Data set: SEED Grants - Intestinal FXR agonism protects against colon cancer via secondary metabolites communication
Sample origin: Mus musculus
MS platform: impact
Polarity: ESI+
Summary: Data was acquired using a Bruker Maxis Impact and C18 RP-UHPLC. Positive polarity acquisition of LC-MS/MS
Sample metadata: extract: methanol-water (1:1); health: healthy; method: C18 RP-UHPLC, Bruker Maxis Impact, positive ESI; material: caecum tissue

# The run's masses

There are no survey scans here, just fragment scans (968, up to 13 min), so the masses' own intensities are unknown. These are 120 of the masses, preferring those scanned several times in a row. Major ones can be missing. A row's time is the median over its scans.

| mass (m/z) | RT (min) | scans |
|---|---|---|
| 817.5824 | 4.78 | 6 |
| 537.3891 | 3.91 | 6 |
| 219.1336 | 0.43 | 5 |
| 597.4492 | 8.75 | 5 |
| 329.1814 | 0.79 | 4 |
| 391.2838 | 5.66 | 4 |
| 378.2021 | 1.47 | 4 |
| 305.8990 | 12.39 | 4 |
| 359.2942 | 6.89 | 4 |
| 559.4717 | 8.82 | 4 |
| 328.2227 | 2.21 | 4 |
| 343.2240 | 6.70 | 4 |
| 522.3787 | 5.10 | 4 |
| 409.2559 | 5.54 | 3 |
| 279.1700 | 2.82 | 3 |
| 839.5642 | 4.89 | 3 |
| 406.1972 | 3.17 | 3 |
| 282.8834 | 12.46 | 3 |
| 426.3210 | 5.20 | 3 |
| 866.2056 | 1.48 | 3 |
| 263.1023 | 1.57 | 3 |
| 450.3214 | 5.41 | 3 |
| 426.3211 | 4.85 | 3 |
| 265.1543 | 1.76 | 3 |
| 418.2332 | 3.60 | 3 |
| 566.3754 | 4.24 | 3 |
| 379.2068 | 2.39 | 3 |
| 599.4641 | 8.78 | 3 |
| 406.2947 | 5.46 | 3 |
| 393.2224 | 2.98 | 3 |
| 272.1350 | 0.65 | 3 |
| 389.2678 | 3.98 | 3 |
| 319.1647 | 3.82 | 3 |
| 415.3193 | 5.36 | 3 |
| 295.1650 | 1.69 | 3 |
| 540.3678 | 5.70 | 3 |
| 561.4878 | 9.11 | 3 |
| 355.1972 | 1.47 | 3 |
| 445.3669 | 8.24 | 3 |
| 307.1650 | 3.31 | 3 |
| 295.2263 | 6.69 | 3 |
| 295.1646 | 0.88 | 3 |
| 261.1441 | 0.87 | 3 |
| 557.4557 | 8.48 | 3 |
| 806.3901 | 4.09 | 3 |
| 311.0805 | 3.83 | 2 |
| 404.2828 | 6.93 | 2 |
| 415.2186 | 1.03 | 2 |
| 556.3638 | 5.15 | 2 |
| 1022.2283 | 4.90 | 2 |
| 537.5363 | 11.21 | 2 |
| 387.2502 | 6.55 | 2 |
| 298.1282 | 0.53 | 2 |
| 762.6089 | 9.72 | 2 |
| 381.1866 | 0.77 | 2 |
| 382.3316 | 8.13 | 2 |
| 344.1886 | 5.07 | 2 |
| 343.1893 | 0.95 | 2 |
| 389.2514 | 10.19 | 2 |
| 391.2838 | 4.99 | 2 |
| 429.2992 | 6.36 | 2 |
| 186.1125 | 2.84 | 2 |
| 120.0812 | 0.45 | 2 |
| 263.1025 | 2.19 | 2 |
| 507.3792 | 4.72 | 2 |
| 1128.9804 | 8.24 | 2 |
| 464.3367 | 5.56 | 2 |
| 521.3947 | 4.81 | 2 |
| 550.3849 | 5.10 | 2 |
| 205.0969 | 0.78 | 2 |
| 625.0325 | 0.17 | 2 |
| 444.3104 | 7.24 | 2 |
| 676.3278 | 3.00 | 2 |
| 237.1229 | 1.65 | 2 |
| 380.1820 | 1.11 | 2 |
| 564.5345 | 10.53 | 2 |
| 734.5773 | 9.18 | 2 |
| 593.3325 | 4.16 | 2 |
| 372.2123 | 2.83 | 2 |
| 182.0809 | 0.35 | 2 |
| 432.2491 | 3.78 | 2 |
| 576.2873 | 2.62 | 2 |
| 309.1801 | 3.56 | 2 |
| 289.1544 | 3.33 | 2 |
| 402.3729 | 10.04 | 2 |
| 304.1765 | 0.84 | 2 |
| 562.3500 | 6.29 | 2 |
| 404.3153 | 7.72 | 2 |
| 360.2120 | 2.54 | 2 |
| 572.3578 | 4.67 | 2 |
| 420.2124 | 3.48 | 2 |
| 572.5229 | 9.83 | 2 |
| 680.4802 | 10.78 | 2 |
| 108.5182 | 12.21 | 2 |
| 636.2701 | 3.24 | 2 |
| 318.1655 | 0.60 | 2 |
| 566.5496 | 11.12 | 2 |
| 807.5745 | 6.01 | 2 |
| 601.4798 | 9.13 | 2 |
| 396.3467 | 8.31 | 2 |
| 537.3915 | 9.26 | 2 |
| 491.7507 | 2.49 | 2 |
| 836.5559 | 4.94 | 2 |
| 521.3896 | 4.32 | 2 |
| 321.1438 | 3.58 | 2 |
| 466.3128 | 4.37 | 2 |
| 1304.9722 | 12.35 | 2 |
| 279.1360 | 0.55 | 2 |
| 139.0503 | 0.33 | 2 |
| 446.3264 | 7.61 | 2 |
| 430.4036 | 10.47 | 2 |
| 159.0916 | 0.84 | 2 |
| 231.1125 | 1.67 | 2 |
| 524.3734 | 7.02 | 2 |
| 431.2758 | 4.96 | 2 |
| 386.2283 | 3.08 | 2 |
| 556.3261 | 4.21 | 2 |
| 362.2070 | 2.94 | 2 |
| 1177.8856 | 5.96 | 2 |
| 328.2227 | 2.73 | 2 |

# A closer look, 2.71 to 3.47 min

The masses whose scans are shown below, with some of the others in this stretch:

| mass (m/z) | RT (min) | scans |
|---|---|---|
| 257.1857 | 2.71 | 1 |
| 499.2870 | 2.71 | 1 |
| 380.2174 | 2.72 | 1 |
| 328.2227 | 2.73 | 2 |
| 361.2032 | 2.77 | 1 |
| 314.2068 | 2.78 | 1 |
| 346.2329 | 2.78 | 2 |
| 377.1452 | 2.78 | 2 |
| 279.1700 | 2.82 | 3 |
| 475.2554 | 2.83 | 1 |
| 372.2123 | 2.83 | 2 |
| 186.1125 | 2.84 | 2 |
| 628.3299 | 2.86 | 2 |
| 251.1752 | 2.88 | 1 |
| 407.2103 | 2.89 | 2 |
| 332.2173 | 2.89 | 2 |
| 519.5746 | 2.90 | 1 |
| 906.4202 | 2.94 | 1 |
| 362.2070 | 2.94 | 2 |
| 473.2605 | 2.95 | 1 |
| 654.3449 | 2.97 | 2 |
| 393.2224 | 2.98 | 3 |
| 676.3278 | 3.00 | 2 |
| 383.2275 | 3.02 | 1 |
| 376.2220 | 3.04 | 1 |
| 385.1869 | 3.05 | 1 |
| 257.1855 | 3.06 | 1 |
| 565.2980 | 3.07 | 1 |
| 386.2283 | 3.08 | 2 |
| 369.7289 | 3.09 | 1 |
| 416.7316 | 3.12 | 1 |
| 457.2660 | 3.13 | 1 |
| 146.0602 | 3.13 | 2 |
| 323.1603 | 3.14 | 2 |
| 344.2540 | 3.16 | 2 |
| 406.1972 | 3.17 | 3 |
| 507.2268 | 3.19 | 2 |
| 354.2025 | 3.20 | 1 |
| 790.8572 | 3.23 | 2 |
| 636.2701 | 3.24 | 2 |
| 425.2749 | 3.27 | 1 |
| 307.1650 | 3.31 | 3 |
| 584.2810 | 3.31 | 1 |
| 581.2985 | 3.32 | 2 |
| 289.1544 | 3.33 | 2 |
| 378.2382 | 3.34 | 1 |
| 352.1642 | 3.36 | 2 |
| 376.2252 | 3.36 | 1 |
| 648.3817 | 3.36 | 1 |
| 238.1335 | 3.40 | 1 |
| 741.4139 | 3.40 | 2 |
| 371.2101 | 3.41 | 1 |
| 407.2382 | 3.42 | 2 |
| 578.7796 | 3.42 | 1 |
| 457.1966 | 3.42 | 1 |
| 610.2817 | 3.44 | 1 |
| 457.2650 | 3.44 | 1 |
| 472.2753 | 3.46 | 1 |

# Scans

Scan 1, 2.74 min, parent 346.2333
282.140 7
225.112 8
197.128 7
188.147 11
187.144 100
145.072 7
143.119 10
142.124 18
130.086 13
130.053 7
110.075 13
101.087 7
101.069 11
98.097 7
Ion C16H32N3O5+, likely [M+H]+ of C16H31N3O5; structure open. This scan alone may not settle the call.
Peak assignments:
197.128: C10H17N2O2+
187.144: C9H19N2O2+
130.086: C6H12NO2+
98.097: C6H12N+
Structure candidates for C16H31N3O5 [M+H]+, most likely first:
Thr-Leu-Leu, CC(C)CC(NC(=O)C(CC(C)C)NC(=O)C(N)C(C)O)C(=O)O, p=0.11
Thr-Ile-Ile, CCC(C)C(NC(=O)C(NC(=O)C(N)C(C)O)C(C)CC)C(=O)O, p=0.10
Thr-Leu-Ile, CCC(C)C(NC(=O)C(CC(C)C)NC(=O)C(N)C(C)O)C(=O)O, p=0.09
Thr-Ile-Leu, CCC(C)C(NC(=O)C(N)C(C)O)C(=O)NC(CC(C)C)C(=O)O, p=0.07
not listed, p=0.63

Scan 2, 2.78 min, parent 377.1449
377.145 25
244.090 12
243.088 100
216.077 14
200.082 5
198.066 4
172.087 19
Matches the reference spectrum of Riboflavin. Formula C17H20N4O6, ion [M+H]+, structure c1c(C)c(C)cc2c1nc1c(=O)[nH]c(=O)nc-1n2CC(O)C(O)C(O)CO.
Peak assignments:
377.145: precursor
243.088: C12H11N4O2+ (*n1c2nc(=O)[nH]c(=O)c-2nc2cc(C)c(C)cc21)
200.082: C11H10N3O+
198.066: C11H8N3O+
172.087: C10H10N3+

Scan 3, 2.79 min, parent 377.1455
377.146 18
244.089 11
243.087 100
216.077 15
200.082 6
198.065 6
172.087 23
Neutral formula C17H20N4O6 ([M+H]+); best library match Riboflavin, SMILES Cc1cc2nc3c(=O)[nH]c(=O)nc-3n(CC(O)C(O)C(O)CO)c2cc1C.
Peak assignments:
377.146: precursor
216.077: C11H10N3O2+
200.082: C11H10N3O+
198.065: C11H8N3O+
172.087: C10H10N3+

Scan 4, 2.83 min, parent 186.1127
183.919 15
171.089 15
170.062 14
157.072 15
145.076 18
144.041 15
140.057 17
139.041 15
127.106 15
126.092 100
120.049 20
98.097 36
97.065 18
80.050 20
Ion formula C9H16NO3+; adduct and structure open.

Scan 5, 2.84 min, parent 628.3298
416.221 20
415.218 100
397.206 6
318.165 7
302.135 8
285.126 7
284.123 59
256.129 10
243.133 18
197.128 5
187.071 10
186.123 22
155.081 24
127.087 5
Ion C27H46N7O10+, likely [M+H]+ of C27H45N7O10; structure open.
Peak assignments:
415.218: C18H31N4O7+
397.206: C17H33O10+
284.123: C12H18N3O5+
256.129: C11H18N3O4+
243.133: C11H19N2O4+
197.128: C10H17N2O2+
187.071: C7H11N2O4+
186.123: C8H16N3O2+
155.081: C7H11N2O2+
127.087: C6H11N2O+
Structure candidates for C27H45N7O10 [M+H]+, most likely first:
CCC(C)C(NC(=O)C(CCC(=O)O)NC(=O)CNC(=O)C1CCCN1C(=O)C(NC(=O)C(N)CC(N)=O)C(C)C)C(=O)O (in silico), p=0.08
CC(C)CC(NC(=O)C(CCC(=O)O)NC(=O)CNC(=O)C1CCCN1C(=O)C(NC(=O)C(N)CC(N)=O)C(C)C)C(=O)O (in silico), p=0.03
not listed, p=0.89

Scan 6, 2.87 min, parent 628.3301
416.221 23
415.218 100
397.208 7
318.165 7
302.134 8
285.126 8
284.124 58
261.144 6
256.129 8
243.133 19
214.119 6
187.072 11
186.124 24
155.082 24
Ion C27H46N7O10+, likely [M+H]+ of C27H45N7O10; structure open.
Peak assignments:
415.218: C18H31N4O7+
318.165: C13H24N3O6+
302.134: C12H20N3O6+
284.124: C12H18N3O5+
261.144: C11H21N2O5+
256.129: C11H18N3O4+
243.133: C11H19N2O4+
214.119: C9H16N3O3+
187.072: C7H11N2O4+
186.124: C8H16N3O2+
155.082: C7H11N2O2+
Structure candidates for C27H45N7O10 [M+H]+, most likely first:
CCC(C)C(NC(=O)C(CCC(=O)O)NC(=O)CNC(=O)C1CCCN1C(=O)C(NC(=O)C(N)CC(N)=O)C(C)C)C(=O)O (in silico), p=0.08
CC(C)CC(NC(=O)C(CCC(=O)O)NC(=O)CNC(=O)C1CCCN1C(=O)C(NC(=O)C(N)CC(N)=O)C(C)C)C(=O)O (in silico), p=0.03
not listed, p=0.89

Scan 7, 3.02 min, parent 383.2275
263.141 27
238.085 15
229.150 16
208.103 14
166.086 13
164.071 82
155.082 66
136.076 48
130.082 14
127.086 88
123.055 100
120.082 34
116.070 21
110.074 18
Fragments with one fitting formula: 136.076 C8H10NO+, 123.055 C6H7N2O+, 116.070 C5H10NO2+. No formula scored well. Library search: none.

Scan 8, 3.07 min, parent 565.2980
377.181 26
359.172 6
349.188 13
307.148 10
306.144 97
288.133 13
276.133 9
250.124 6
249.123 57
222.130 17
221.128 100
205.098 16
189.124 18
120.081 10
Ion C26H41N6O8+, likely [M+H]+ of C26H40N6O8; structure open.
Peak assignments:
377.181: C18H25N4O5+
359.172: C18H23N4O4+
349.188: C17H25N4O4+
306.144: C15H20N3O4+
249.123: C13H17N2O3+
221.128: C12H17N2O2+
205.098: C11H13N2O2+
189.124: C8H17N2O3+
120.081: C8H10N+

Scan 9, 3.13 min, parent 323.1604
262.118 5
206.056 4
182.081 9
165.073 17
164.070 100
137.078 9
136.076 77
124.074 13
Ion formula C16H23N2O5+; adduct and structure open.
Peak assignments:
182.081: C9H12NO3+
164.070: C9H10NO2+
136.076: C8H10NO+

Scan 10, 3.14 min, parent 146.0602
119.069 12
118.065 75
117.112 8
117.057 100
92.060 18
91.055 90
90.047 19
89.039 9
Ion formula C9H8NO+; adduct and structure open.
Peak assignments:
118.065: C8H8N+
117.057: C8H7N+•
91.055: C7H7+
90.047: C7H6+•
89.039: C7H5+

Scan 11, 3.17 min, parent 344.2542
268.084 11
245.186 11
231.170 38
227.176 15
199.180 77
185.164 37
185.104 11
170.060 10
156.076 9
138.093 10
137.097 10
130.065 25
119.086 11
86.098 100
Ion formula probably C17H34N3O4+. This scan alone may not settle the call.
Peak assignments:
245.186: C12H25N2O3+
231.170: C11H23N2O3+
227.176: C12H23N2O2+
199.180: C11H23N2O+
185.164: C10H21N2O+
170.060: C11H8NO+
156.076: C6H10N3O2+
130.065: C9H8N+
119.086: C9H11+
Structure candidates for C17H33N3O4 [M+H]+, most likely first:
Leu-Leu-Val, CC(C)CC(N)C(=O)NC(CC(C)C)C(=O)NC(C(=O)O)C(C)C, p=0.12
Leu-Val-Leu, CC(C)CC(N)C(=O)NC(C(=O)NC(CC(C)C)C(=O)O)C(C)C, p=0.06
Ile-Ile-Val, CCC(C)C(N)C(=O)NC(C(=O)NC(C(=O)O)C(C)C)C(C)CC, p=0.04
Leu-Val-Ile, CCC(C)C(NC(=O)C(NC(=O)C(N)CC(C)C)C(C)C)C(=O)O, p=0.04
not listed, p=0.74

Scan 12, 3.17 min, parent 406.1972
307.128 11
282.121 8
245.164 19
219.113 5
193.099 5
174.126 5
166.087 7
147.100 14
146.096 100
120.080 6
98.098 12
Ion formula probably C20H28N3O6+.
Peak assignments:
307.128: C15H19N2O5+
245.164: C15H21N2O+
219.113: C12H15N2O2+
166.087: C9H12NO2+
146.096: C10H12N+

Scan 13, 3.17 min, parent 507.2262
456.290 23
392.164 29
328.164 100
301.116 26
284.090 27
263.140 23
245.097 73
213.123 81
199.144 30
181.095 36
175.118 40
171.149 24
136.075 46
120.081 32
Fragments with one fitting formula: 171.149 C9H19N2O+, 120.081 C8H10N+. No formula scored well. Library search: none.

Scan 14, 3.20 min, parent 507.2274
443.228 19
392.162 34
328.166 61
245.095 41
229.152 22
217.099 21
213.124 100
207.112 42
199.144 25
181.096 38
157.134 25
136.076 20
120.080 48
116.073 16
Fragments with one fitting formula: 157.134 C8H17N2O+, 136.076 C8H10NO+, 120.080 C8H10N+. No formula scored well. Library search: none.

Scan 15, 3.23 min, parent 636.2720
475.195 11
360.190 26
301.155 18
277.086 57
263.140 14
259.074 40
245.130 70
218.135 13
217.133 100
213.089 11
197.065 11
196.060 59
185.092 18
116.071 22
Ion C29H42N5O9S+, likely [M+H]+ of C29H41N5O9S; structure open.
Peak assignments:
301.155: C17H21N2O3+
259.074: C10H15N2O4S+
217.133: C13H17N2O+
196.060: C9H10NO4+
185.092: C8H13N2O3+
116.071: C5H10NO2+
Structure candidates for C29H41N5O9S [M+H]+, most likely first:
CS(=O)CCC(NC(=O)C(N)CCC(=O)O)C(=O)N1CCCC1C(=O)NC(Cc1ccccc1)C(=O)N1CCCC1C(=O)O (in silico), p=0.14
not listed, p=0.86

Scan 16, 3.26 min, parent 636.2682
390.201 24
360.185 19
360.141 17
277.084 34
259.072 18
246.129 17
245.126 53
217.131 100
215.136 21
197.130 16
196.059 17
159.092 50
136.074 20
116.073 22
Ion C29H42N5O9S+, likely [M+H]+ of C29H41N5O9S; structure open. Likely class: Polypeptides. This scan alone may not settle the call.
Peak assignments:
360.141: C14H22N3O8+
159.092: C10H11N2+
136.074: C6H8N4+•
Structure candidates for C29H41N5O9S [M+H]+, most likely first:
CS(=O)CCC(NC(=O)C(N)CCC(=O)O)C(=O)N1CCCC1C(=O)NC(Cc1ccccc1)C(=O)N1CCCC1C(=O)O (in silico), p=0.13
not listed, p=0.87

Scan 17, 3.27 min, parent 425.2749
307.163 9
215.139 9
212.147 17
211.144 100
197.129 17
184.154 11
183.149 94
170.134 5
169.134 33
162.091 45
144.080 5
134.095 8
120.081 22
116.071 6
Ion C21H37N4O5+, likely [M+H]+ of C21H36N4O5; structure open.
Peak assignments:
215.139: C10H19N2O3+
211.144: C11H19N2O2+
197.129: C10H17N2O2+
183.149: C10H19N2O+
169.134: C9H17N2O+
162.091: C10H12NO+
144.080: C10H10N+
120.081: C8H10N+
116.071: C5H10NO2+
Structure candidates for C21H36N4O5 [M+H]+, most likely first:
CC(C)CC(N)C(=O)N1CCCC1C(=O)NC(C(=O)N1CCCC1C(=O)O)C(C)C (in silico), p=0.14
CCC(C)C(N)C(=O)N1CCCC1C(=O)NC(C(=O)N1CCCC1C(=O)O)C(C)C (in silico), p=0.04
not listed, p=0.82

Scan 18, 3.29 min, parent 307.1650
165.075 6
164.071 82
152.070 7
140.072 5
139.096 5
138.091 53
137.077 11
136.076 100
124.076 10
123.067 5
Ion formula probably C16H23N2O4+. This scan alone may not settle the call.
Peak assignments:
164.071: C9H10NO2+
152.070: C8H10NO2+
138.091: C8H12NO+
136.076: C8H10NO+
124.076: C7H10NO+

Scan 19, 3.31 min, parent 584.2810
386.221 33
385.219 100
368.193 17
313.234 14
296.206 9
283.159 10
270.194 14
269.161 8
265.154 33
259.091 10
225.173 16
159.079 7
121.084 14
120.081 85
Fragments with one fitting formula: 120.081 C8H10N+. No formula scored well. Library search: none.

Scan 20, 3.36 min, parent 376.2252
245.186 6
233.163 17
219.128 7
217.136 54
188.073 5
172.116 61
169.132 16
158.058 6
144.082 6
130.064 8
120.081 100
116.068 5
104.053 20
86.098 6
Ion formula probably C17H34N3O4S+. This scan alone may not settle the call.
Peak assignments:
245.186: C12H25N2O3+
217.136: C10H21N2OS+
188.073: C8H14NO2S+
172.116: C9H18NS+
144.082: C10H10N+
120.081: C8H10N+
104.053: C4H10NS+
Structure candidates for C17H33N3O4S [M+H]+, most likely first:
Met-Leu-Leu, CSCCC(N)C(=O)NC(CC(C)C)C(=O)NC(CC(C)C)C(=O)O, p=0.10
Met-Ile-Ile, CCC(C)C(NC(=O)C(NC(=O)C(N)CCSC)C(C)CC)C(=O)O, p=0.08
Met-Ile-Leu, CCC(C)C(NC(=O)C(N)CCSC)C(=O)NC(CC(C)C)C(=O)O, p=0.06
Leu-Met-Leu, CSCCC(NC(=O)C(N)CC(C)C)C(=O)NC(CC(C)C)C(=O)O, p=0.03
Met-Leu-Ile, CCC(C)C(NC(=O)C(CC(C)C)NC(=O)C(N)CCSC)C(=O)O, p=0.03
not listed, p=0.70

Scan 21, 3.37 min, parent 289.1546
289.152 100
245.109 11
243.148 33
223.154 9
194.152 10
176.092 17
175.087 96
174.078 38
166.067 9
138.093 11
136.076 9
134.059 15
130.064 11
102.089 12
Fragments with one fitting formula: 136.076 C8H10NO+. No formula scored well. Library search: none.

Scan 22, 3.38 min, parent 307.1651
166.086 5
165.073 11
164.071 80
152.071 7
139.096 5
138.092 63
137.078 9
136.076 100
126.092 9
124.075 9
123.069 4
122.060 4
Ion formula probably C16H23N2O4+. Another ion of the same compound would help confirm this.
Peak assignments:
166.086: C9H12NO2+
164.071: C9H10NO2+
152.071: C8H10NO2+
138.092: C8H12NO+
136.076: C8H10NO+
126.092: C7H12NO+
124.075: C7H10NO+
122.060: C7H8NO+

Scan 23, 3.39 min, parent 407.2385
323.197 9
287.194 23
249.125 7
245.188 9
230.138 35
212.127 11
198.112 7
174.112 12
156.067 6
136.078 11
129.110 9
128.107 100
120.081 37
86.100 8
Ion C18H35N2O8+, likely [M+H]+ of C18H34N2O8; structure open.
Peak assignments:
323.197: C17H27N2O4+
230.138: C11H20NO4+
198.112: C10H16NO3+
174.112: C8H16NO3+
128.107: C7H14NO+
120.081: C8H10N+

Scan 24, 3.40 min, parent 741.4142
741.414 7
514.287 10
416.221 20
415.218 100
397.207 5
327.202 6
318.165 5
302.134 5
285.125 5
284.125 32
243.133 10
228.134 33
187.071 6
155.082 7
Ion formula probably C33H57N8O11+.
Peak assignments:
741.414: precursor
514.287: C23H40N5O8+
318.165: C13H24N3O6+
302.134: C12H20N3O6+
243.133: C11H19N2O4+
228.134: C10H18N3O3+
187.071: C7H11N2O4+
155.082: C7H11N2O2+

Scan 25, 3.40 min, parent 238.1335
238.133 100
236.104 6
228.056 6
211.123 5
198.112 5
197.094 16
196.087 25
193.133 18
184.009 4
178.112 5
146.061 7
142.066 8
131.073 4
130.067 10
Ion formula probably C15H16N3+.

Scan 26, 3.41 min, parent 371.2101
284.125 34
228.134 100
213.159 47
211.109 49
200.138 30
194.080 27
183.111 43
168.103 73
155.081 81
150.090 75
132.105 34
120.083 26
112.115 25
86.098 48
Fragments with one fitting formula: 155.081 C7H11N2O2+. No formula scored well. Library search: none.

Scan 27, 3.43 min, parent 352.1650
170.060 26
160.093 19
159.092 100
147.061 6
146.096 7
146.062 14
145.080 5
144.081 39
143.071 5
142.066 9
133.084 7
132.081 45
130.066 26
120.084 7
[M+H]+ of C20H21N3O3. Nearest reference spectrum Trp-Phe, NC(Cc1c[nH]c2ccccc12)C(=O)NC(Cc1ccccc1)C(=O)O; the fit is partial, so an isomer is as likely.
Peak assignments:
170.060: C11H8NO+
159.092: C10H11N2+
144.081: C10H10N+
142.066: C10H8N+
132.081: C9H10N+
130.066: C9H8N+

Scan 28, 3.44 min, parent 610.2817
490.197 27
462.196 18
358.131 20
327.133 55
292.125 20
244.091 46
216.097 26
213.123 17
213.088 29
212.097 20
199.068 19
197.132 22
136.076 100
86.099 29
Fragments with one fitting formula: 136.076 C8H10NO+. No formula scored well. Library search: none.

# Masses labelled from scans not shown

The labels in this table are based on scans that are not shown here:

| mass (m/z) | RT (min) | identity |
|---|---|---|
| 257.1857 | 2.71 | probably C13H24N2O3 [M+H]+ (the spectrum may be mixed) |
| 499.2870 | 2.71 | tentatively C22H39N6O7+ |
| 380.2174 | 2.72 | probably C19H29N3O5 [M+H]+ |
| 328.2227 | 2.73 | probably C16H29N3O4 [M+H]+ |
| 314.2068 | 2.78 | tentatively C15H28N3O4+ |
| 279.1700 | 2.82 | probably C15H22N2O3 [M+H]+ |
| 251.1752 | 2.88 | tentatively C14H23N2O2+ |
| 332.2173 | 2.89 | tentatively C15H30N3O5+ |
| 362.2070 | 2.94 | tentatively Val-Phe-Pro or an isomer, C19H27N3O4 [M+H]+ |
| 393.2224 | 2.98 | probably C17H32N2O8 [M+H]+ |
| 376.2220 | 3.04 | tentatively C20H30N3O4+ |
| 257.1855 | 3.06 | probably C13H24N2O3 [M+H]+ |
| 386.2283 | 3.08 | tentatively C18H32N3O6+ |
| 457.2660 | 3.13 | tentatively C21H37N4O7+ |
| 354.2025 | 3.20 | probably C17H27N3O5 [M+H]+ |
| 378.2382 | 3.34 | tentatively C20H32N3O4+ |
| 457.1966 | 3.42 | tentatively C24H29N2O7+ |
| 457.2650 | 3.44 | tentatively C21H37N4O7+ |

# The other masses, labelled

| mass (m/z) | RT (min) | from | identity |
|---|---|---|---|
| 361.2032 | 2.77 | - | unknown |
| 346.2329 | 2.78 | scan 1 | probably C16H31N3O5 [M+H]+ |
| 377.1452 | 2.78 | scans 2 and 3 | putatively Riboflavin, C17H20N4O6 [M+H]+ |
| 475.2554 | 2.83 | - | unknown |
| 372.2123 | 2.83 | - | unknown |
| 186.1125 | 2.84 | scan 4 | probably C9H16NO3+ |
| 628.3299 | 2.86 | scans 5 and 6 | probably C27H45N7O10 [M+H]+ |
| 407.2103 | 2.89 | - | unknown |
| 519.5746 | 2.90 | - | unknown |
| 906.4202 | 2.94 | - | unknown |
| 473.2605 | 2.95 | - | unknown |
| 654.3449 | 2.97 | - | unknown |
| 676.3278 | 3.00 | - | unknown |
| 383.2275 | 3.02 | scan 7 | unknown |
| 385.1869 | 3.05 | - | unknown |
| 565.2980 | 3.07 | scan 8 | probably C26H40N6O8 [M+H]+ |
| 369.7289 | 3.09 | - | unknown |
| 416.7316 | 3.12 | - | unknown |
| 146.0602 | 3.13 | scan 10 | C9H8NO+ |
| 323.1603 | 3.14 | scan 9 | C16H23N2O5+ |
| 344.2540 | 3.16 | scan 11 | tentatively C17H34N3O4+ |
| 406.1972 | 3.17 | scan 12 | tentatively C20H28N3O6+ |
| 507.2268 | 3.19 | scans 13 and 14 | unknown |
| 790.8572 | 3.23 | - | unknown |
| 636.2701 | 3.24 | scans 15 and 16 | probably C29H41N5O9S [M+H]+ |
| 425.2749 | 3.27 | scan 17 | probably C21H36N4O5 [M+H]+ |
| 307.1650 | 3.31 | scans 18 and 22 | tentatively C16H23N2O4+ |
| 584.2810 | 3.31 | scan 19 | unknown |
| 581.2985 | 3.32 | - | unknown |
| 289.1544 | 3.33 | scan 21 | unknown |
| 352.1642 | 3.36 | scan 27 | tentatively Trp-Phe or an isomer, C20H21N3O3 [M+H]+ |
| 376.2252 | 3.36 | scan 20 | tentatively C17H34N3O4S+ |
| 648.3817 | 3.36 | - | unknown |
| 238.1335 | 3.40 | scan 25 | tentatively C15H16N3+ |
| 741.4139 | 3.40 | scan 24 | tentatively C33H57N8O11+ |
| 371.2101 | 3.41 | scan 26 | unknown |
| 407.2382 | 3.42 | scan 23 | probably C18H34N2O8 [M+H]+ |
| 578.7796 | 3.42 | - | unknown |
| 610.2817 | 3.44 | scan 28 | unknown |
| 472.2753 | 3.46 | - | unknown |